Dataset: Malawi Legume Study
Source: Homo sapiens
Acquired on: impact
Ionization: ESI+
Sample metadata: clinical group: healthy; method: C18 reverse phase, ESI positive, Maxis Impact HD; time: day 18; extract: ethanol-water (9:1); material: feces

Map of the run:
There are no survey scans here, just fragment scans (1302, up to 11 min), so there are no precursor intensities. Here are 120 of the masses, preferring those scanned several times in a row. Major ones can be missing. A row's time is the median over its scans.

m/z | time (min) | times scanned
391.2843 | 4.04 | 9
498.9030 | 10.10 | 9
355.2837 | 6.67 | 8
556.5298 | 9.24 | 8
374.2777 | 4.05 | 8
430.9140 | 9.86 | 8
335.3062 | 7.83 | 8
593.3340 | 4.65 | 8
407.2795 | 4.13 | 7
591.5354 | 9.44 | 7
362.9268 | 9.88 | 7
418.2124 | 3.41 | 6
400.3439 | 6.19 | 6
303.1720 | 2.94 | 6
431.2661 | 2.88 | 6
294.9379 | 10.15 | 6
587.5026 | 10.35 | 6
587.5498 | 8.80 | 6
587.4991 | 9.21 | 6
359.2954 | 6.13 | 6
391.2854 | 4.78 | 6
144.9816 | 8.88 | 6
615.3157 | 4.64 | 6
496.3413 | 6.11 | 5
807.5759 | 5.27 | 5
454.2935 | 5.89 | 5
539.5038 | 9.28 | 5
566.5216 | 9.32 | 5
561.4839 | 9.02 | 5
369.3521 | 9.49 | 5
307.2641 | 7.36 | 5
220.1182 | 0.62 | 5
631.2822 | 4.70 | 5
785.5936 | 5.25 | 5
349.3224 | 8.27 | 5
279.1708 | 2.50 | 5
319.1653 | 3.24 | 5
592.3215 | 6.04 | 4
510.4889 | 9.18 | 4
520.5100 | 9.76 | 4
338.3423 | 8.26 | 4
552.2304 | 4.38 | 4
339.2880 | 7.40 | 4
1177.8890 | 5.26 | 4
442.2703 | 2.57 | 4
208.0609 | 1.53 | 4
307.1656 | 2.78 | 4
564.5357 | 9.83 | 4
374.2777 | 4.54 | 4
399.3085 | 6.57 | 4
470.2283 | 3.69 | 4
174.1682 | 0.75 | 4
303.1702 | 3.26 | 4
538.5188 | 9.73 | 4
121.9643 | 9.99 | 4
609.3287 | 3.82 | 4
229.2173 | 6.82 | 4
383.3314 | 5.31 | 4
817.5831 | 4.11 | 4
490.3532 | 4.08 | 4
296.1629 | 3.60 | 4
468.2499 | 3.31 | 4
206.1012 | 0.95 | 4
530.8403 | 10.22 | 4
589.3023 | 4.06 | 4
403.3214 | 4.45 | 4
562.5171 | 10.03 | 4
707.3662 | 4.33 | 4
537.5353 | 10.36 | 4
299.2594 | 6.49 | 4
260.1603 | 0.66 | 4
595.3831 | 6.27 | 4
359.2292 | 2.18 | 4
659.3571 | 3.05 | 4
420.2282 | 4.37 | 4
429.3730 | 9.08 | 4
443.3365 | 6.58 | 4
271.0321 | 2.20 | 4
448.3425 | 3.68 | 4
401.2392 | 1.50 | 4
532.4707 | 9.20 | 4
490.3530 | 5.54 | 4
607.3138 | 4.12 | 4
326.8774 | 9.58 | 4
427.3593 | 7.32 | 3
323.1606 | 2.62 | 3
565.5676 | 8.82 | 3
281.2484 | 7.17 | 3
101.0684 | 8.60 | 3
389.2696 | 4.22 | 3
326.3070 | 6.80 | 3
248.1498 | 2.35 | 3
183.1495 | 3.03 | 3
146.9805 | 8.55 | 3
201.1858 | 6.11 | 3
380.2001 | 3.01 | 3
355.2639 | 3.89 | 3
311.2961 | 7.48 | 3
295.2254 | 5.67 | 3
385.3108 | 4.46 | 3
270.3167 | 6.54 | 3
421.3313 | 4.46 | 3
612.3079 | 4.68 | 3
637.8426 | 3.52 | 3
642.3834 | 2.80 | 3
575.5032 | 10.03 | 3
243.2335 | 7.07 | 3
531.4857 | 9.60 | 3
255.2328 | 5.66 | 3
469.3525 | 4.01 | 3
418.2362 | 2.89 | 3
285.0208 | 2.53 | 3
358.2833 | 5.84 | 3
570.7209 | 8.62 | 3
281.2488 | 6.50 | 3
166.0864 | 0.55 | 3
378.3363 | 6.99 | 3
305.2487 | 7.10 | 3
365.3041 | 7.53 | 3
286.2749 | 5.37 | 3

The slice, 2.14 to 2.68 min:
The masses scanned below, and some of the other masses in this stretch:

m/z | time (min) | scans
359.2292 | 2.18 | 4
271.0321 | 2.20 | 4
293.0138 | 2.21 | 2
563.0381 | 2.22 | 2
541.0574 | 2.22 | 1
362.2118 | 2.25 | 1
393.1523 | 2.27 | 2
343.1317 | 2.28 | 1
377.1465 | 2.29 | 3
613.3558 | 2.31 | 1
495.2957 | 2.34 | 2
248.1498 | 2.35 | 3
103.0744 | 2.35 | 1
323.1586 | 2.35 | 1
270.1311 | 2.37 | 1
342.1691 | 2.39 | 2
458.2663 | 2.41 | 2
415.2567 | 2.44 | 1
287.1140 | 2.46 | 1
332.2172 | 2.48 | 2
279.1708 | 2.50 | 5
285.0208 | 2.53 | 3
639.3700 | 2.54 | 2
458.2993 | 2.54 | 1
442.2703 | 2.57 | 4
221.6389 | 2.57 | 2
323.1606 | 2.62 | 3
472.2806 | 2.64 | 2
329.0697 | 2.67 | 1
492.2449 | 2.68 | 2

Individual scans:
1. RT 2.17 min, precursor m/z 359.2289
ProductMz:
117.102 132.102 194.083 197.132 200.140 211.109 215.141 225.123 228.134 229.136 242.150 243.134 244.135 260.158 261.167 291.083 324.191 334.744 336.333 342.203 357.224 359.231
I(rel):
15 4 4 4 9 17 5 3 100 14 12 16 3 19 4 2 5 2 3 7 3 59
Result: Ion formula probably C16H31N4O5+.
Possible structures for C16H30N4O5 [M+H]+ (probability):
Val-Gln-Ile, CCC(C)C(NC(=O)C(CCC(N)=O)NC(=O)C(N)C(C)C)C(=O)O, p=0.15
Val-Gln-Leu, CC(C)CC(NC(=O)C(CCC(N)=O)NC(=O)C(N)C(C)C)C(=O)O, p=0.12
none of these, p=0.73
Fragment ions:
359.231 = C16H31N4O5+ precursor
342.203 = C16H28N3O5+
324.191 = C16H26N3O4+
243.134 = C11H19N2O4+
242.150 = C11H20N3O3+
228.134 = C10H18N3O3+
211.109 = C10H15N2O3+
200.140 = C9H18N3O2+
132.102 = C6H14NO2+
117.102 = C5H13N2O+

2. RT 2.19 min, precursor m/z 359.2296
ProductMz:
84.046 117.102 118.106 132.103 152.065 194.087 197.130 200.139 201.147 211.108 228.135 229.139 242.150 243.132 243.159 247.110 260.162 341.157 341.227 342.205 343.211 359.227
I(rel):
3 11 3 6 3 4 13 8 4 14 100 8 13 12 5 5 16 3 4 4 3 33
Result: Ion formula probably C16H31N4O5+.
Possible structures for C16H30N4O5 [M+H]+ (probability):
Val-Gln-Ile, CCC(C)C(NC(=O)C(CCC(N)=O)NC(=O)C(N)C(C)C)C(=O)O, p=0.21
Val-Gln-Leu, CC(C)CC(NC(=O)C(CCC(N)=O)NC(=O)C(N)C(C)C)C(=O)O, p=0.17
Gln-Val-Ile, CCC(C)C(NC(=O)C(NC(=O)C(N)CCC(N)=O)C(C)C)C(=O)O, p=0.04
none of these, p=0.58
Fragment ions:
359.227 = C16H31N4O5+ precursor
342.205 = C16H28N3O5+
260.162 = C11H22N3O4+
242.150 = C11H20N3O3+
228.135 = C10H18N3O3+
211.108 = C10H15N2O3+
200.139 = C9H18N3O2+
197.130 = C10H17N2O2+
132.103 = C6H14NO2+
117.102 = C5H13N2O+

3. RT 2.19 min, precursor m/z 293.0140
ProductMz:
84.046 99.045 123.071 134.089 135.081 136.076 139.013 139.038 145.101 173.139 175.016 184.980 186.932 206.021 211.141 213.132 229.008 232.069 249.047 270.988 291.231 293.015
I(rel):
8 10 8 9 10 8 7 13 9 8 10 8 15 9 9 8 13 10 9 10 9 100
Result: Ion formula probably C9H10N4NaO2S2+. This scan alone may not settle the call.

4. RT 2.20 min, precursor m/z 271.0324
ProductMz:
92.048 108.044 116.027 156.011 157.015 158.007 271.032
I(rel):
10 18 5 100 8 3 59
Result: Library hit: sulfamethizole; C9H10N4O2S2; [M+H]+; Cc1nnc(NS(=O)(=O)c2ccc(N)cc2)s1.
Fragment ions:
271.032 = C9H11N4O2S2+ precursor
156.011 = C6H6NO2S+ (piece *S(=O)(=O)c1ccc(N)cc1)
116.027 = C3H6N3S+
108.044 = C6H6NO+
92.048 = C6H6N+ (piece *c1ccc(N)cc1)

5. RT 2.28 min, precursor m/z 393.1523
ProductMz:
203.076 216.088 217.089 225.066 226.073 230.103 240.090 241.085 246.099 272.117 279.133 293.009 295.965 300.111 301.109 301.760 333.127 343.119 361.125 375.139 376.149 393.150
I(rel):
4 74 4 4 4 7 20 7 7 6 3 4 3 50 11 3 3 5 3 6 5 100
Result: Tentatively COC(=O)NC(C(=O)OC)C(O)Cc1c(C)nc2n(C)c3nc[nH]c3c(=O)n12 (C16H20N6O6, [M+H]+).
Possible structures for C16H20N6O6 [M+H]+ (probability):
COC(=O)NC(C(=O)OC)C(O)Cc1c(C)nc2n(C)c3nc[nH]c3c(=O)n12, p=0.63
COC(=O)NC(CC(O)c1c(C)nc2n(C)c3nc[nH]c3c(=O)n12)C(=O)OC (in silico), p=0.03
none of these, p=0.34
Fragment ions:
393.150 = C16H21N6O6+ precursor
375.139 = C16H19N6O5+
361.125 = C15H17N6O5+
300.111 = C14H14N5O3+
225.066 = C13H9N2O2+
203.076 = C6H11N4O4+

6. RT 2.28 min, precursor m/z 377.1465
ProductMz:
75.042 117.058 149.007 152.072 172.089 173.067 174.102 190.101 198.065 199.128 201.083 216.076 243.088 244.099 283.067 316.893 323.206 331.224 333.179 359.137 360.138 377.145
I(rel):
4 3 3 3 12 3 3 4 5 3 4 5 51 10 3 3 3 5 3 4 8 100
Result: Tentatively Riboflavin, Cc1cc2nc3c(=O)[nH]c(=O)nc-3n(CC(O)C(O)C(O)CO)c2cc1C (C17H20N4O6, [M+H]+).
Possible structures for C17H20N4O6 [M+H]+ (probability):
Riboflavin, Cc1cc2nc3c(=O)[nH]c(=O)nc-3n(CC(O)C(O)C(O)CO)c2cc1C, p=0.66
Cc1cc2nc(-c3nnco3)c(=O)n(CC(O)C(O)C(O)CO)c2cc1C, p=0.11
Cc1cc2nc3[nH]c(=O)n(CC(O)C(O)C(O)CO)c(=O)c3nc2cc1C, p=0.08
Cc1cccc2c1nc1c(=O)n(C)c(=O)nc-1n2CC(O)C(O)C(O)CO, p=0.04
none of these, p=0.11
Fragment ions:
377.145 = C17H21N4O6+ precursor
359.137 = C17H19N4O5+
283.067 = C10H11N4O6+
216.076 = C11H10N3O2+
198.065 = C11H8N3O+
174.102 = C10H12N3+
173.067 = C5H9N4O3+
152.072 = C8H10NO2+

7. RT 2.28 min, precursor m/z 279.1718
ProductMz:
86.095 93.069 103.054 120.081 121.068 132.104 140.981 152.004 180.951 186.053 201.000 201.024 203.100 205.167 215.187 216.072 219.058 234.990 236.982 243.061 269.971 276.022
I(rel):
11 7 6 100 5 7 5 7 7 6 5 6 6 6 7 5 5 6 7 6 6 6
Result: C15H23N2O3+; most likely C15H22N2O3 as [M+H]+. No structure assigned. Class: Carboxylic acids and derivatives.
Fragment ions:
120.081 = C8H10N+
103.054 = C8H7+
93.069 = C7H9+
86.095 = C5H12N+

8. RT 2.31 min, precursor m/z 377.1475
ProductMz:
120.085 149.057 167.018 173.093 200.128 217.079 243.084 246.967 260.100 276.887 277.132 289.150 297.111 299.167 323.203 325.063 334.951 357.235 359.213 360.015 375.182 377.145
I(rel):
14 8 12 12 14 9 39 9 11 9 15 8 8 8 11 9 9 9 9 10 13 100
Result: The ion is C17H21N4O6+. This scan alone may not settle the call.

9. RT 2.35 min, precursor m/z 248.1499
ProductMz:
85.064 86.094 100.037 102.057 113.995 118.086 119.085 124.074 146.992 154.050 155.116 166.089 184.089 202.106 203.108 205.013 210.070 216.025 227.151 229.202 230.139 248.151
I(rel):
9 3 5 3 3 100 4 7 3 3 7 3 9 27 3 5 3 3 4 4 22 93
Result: C11H22NO5+; most likely C11H21NO5 as [M+H]+. No structure assigned.
Fragment ions:
248.151 = C11H22NO5+ precursor
230.139 = C11H20NO4+
202.106 = C9H16NO4+
118.086 = C5H12NO2+
85.064 = C5H9O+

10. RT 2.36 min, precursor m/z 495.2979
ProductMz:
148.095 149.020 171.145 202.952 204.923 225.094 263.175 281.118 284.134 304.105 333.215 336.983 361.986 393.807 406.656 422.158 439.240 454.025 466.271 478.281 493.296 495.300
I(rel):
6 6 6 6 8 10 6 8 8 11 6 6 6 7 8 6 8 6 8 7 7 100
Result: Ion formula probably C28H39N4O4+. This scan alone may not settle the call.

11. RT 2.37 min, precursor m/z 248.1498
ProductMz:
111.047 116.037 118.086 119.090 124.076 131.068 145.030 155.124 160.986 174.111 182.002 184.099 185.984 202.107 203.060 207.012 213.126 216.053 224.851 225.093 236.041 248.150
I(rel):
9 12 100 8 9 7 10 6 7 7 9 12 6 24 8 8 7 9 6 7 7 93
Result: C11H22NO5+; most likely C11H21NO5 as [M+H]+. No structure assigned.
Fragment ions:
248.150 = C11H22NO5+ precursor
202.107 = C9H16NO4+
124.076 = C7H10NO+
118.086 = C5H12NO2+

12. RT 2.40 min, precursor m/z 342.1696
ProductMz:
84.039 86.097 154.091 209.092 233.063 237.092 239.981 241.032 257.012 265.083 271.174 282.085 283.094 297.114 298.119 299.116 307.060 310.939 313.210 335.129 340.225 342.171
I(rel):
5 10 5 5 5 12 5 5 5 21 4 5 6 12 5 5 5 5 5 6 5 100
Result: Ion formula probably C20H24NO4+.

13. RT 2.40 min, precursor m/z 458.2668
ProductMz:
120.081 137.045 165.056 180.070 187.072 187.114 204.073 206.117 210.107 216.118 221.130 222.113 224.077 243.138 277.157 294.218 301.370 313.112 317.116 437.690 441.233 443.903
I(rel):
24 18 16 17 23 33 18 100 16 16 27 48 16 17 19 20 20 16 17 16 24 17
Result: Low-mass fragments fit 120.081 C8H10N+.

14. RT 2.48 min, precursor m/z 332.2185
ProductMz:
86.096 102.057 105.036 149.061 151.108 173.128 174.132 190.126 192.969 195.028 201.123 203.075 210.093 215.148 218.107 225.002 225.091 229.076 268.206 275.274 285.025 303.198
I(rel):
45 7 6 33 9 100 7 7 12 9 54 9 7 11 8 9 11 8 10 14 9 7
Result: Ion formula probably C15H30N3O5+.
Possible structures for C15H29N3O5 [M+H]+ (probability):
Ser-Leu-Leu, CC(C)CC(NC(=O)C(CC(C)C)NC(=O)C(N)CO)C(=O)O, p=0.21
Ser-Ile-Ile, CCC(C)C(NC(=O)C(NC(=O)C(N)CO)C(C)CC)C(=O)O, p=0.10
Thr-Val-Leu, CC(C)CC(NC(=O)C(NC(=O)C(N)C(C)O)C(C)C)C(=O)O, p=0.10
Ser-Ile-Leu, CCC(C)C(NC(=O)C(N)CO)C(=O)NC(CC(C)C)C(=O)O, p=0.07
Ser-Leu-Ile, CCC(C)C(NC(=O)C(CC(C)C)NC(=O)C(N)CO)C(=O)O, p=0.05
none of these, p=0.47
Fragment ions:
201.123 = C9H17N2O3+
173.128 = C8H17N2O2+
151.108 = C5H15N2O3+
149.061 = C9H9O2+
86.096 = C5H12N+

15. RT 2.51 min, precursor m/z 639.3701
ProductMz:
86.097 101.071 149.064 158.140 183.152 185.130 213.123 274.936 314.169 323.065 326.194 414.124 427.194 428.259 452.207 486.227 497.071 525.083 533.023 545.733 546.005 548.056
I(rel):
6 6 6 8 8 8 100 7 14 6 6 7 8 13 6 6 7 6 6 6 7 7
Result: Low-mass fragments fit 101.071 C4H9N2O+, 86.097 C5H12N+.

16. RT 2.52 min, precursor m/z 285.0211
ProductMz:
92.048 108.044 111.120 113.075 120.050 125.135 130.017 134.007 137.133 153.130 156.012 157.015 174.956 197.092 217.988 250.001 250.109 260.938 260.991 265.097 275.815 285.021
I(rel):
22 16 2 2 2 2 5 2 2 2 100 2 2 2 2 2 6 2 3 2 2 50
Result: Tentatively Sulfachloropyridazine, Nc1ccc(S(=O)(=O)Nc2ccc(Cl)nn2)cc1 (C10H9ClN4O2S, [M+H]+). This scan alone may not settle the call.
Possible structures for C10H9ClN4O2S [M+H]+ (probability):
Sulfachloropyridazine, Nc1ccc(S(=O)(=O)Nc2ccc(Cl)nn2)cc1, p=0.52
Sulfaclozine, Nc1ccc(S(=O)(=O)Nc2cncc(Cl)n2)cc1, p=0.34
sulfachlorpyrazine, Nc1ccc(S(=O)(=O)Nc2cnc(Cl)cn2)cc1, p=0.03
none of these, p=0.11
Fragment ions:
285.021 = C10H10ClN4O2S+ precursor
156.012 = C6H6NO2S+
130.017 = C4H5ClN3+
108.044 = C6H6NO+

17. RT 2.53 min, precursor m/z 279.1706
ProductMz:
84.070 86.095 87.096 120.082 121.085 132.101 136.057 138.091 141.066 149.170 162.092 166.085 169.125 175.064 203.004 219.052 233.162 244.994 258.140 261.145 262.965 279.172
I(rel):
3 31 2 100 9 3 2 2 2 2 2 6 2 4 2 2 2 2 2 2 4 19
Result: C15H23N2O3+; most likely C15H22N2O3 as [M+H]+. No structure assigned. This scan alone may not settle the call.
Possible structures for C15H22N2O3 [M+H]+ (probability):
H-Leu-Phe-OH, CC(C)CC(N)C(=O)NC(Cc1ccccc1)C(=O)O, p=0.19
H-Ile-Phe, CCC(C)C(N)C(=O)NC(Cc1ccccc1)C(=O)O, p=0.05
none of these, p=0.76
Fragment ions:
279.172 = C15H23N2O3+ precursor
166.085 = C9H12NO2+
120.082 = C8H10N+

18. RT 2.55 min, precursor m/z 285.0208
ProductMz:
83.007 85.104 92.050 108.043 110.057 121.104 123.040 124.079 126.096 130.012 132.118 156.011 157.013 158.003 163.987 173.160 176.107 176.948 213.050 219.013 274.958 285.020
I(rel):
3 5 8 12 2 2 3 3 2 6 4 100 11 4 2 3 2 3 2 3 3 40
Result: Tentatively Sulfachloropyridazine, Nc1ccc(S(=O)(=O)Nc2ccc(Cl)nn2)cc1 (C10H9ClN4O2S, [M+H]+). Class: Benzene and substituted derivatives. This scan alone may not settle the call.
Possible structures for C10H9ClN4O2S [M+H]+ (probability):
Sulfachloropyridazine, Nc1ccc(S(=O)(=O)Nc2ccc(Cl)nn2)cc1, p=0.52
Sulfaclozine, Nc1ccc(S(=O)(=O)Nc2cncc(Cl)n2)cc1, p=0.34
none of these, p=0.14
Fragment ions:
285.020 = C10H10ClN4O2S+ precursor
156.011 = C6H6NO2S+
92.050 = C6H6N+

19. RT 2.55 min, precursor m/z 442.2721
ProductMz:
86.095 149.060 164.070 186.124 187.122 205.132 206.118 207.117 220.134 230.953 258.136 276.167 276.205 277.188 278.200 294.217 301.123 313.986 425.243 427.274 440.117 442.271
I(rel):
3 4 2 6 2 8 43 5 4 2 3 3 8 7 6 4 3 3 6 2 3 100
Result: Ion formula probably C25H36N3O4+.
Fragment ions:
442.271 = C25H36N3O4+ precursor
425.243 = C25H33N2O4+
294.217 = C16H28N3O2+
220.134 = C13H18NO2+
207.117 = C16H15+
206.118 = C12H16NO2+
187.122 = C12H15N2+
186.124 = C8H16N3O2+
164.070 = C9H10NO2+
149.060 = C9H9O2+
86.095 = C5H12N+

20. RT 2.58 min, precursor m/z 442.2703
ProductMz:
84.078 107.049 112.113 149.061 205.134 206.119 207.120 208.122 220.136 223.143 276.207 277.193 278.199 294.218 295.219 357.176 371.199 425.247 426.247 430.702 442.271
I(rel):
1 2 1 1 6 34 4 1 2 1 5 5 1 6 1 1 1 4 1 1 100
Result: C25H36N3O4+; most likely C25H35N3O4 as [M+H]+. No structure assigned.
Possible structures for C25H35N3O4 [M+H]+ (probability):
NCCCCN(CCCNC(=O)CCc1ccc(O)cc1)C(=O)CCc1ccc(O)cc1 (in silico), p=0.11
O=C(CCc1ccc(O)cc1)NCCCCNCCCNC(=O)CCc1ccc(O)cc1 (in silico), p=0.05
none of these, p=0.84
Fragment ions:
442.271 = C25H36N3O4+ precursor
425.247 = C25H33N2O4+
294.218 = C16H28N3O2+
276.207 = C16H26N3O+
206.119 = C12H16NO2+
205.134 = C12H17N2O+
149.061 = C9H9O2+
107.049 = C7H7O+

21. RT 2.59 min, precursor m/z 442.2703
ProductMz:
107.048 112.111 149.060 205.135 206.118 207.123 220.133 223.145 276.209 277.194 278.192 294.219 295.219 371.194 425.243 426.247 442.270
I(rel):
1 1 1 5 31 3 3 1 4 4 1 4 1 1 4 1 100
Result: C25H36N3O4+; most likely C25H35N3O4 as [M+H]+. No structure assigned.
Possible structures for C25H35N3O4 [M+H]+ (probability):
NCCCCN(CCCNC(=O)CCc1ccc(O)cc1)C(=O)CCc1ccc(O)cc1 (in silico), p=0.11
O=C(CCc1ccc(O)cc1)NCCCCNCCCNC(=O)CCc1ccc(O)cc1 (in silico), p=0.05
none of these, p=0.84
Fragment ions:
442.270 = C25H36N3O4+ precursor
425.243 = C25H33N2O4+
294.219 = C16H28N3O2+
277.194 = C21H25+
220.133 = C13H18NO2+
206.118 = C12H16NO2+
205.135 = C12H17N2O+
149.060 = C9H9O2+

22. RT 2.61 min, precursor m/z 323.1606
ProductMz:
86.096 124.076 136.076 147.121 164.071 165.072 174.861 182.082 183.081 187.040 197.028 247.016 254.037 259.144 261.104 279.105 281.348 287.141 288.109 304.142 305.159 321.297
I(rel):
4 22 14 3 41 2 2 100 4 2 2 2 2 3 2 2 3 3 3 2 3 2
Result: Ion formula probably C16H23N2O5+.
Fragment ions:
182.082 = C9H12NO3+
164.071 = C9H10NO2+
136.076 = C8H10NO+
124.076 = C7H10NO+

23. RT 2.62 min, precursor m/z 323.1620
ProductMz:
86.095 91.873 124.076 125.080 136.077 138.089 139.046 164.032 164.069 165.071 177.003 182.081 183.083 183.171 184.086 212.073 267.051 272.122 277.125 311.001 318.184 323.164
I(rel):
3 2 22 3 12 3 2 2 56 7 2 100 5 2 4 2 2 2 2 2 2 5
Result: Ion formula probably C16H23N2O5+. This scan alone may not settle the call.
Fragment ions:
323.164 = C16H23N2O5+ precursor
182.081 = C9H12NO3+
164.069 = C9H10NO2+
124.076 = C7H10NO+

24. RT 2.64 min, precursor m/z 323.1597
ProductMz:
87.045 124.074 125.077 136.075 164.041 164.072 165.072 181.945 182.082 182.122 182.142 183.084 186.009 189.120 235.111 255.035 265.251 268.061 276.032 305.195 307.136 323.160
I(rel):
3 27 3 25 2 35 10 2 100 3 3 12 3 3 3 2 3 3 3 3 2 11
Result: Ion formula probably C16H23N2O5+. This scan alone may not settle the call.
Fragment ions:
323.160 = C16H23N2O5+ precursor
182.082 = C9H12NO3+
136.075 = C8H10NO+

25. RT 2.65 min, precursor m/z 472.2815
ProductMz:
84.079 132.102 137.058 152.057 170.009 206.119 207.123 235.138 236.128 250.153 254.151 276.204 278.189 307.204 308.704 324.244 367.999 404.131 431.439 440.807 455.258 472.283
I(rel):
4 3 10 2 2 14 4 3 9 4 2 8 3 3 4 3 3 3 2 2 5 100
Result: Ion formula probably C26H38N3O5+. This scan alone may not settle the call.
Fragment ions:
472.283 = C26H38N3O5+ precursor
455.258 = C26H35N2O5+
324.244 = C21H30N3+
278.189 = C20H24N+
254.151 = C12H20N3O3+
236.128 = C13H18NO3+
206.119 = C12H16NO2+
170.009 = C6H4NO5+
132.102 = C6H14NO2+

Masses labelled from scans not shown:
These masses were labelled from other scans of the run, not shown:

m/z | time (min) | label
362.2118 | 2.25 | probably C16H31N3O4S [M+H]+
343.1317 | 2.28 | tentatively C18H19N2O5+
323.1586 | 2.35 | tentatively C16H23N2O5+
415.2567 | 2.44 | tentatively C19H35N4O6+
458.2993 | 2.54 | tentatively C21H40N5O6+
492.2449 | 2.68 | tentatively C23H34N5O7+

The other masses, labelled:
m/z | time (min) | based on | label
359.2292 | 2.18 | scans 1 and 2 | tentatively C16H31N4O5+
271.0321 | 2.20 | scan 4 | putatively sulfamethizole, C9H10N4O2S2 [M+H]+, often an added standard
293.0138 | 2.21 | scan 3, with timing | probably [M+Na]+ of the molecule that gives 271.0321 (putatively sulfamethizole), often an added standard
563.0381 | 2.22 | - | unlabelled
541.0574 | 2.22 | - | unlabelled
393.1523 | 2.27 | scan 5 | tentatively COC(=O)NC(C(=O)OC)C(O)Cc1c(C)nc2n(C)c3nc[nH]c3c(=O)n12, C16H20N6O6 [M+H]+
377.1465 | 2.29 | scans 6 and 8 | tentatively Riboflavin, C17H20N4O6 [M+H]+
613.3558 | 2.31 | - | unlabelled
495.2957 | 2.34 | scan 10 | tentatively C28H39N4O4+
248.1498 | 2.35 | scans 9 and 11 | probably C11H21NO5 [M+H]+
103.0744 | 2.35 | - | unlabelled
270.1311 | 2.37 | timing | probably [M+Na]+ of the molecule that gives 248.1498 (C11H21NO5)
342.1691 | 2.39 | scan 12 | tentatively C20H24NO4+
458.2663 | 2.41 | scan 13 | unlabelled
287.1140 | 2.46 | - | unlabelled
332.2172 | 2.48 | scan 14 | tentatively C15H30N3O5+
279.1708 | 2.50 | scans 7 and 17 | probably C15H22N2O3 [M+H]+
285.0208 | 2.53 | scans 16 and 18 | tentatively Sulfachloropyridazine, C10H9ClN4O2S [M+H]+, often an added standard
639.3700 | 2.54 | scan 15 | unlabelled
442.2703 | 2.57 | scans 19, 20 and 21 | probably C25H35N3O4 [M+H]+
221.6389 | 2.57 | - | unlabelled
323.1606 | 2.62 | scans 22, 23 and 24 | tentatively C16H23N2O5+
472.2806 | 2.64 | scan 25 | tentatively C26H38N3O5+
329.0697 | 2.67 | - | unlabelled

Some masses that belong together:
- At 2.20 min, 2 masses probably come from one molecule, putatively sulfamethizole (C9H10N4O2S2), often an added standard: 271.0321 [M+H]+ and 293.0138 [M+Na]+.
- At 2.35 min, 2 masses probably come from one molecule, C11H21NO5: 248.1498 [M+H]+ and 270.1311 [M+Na]+.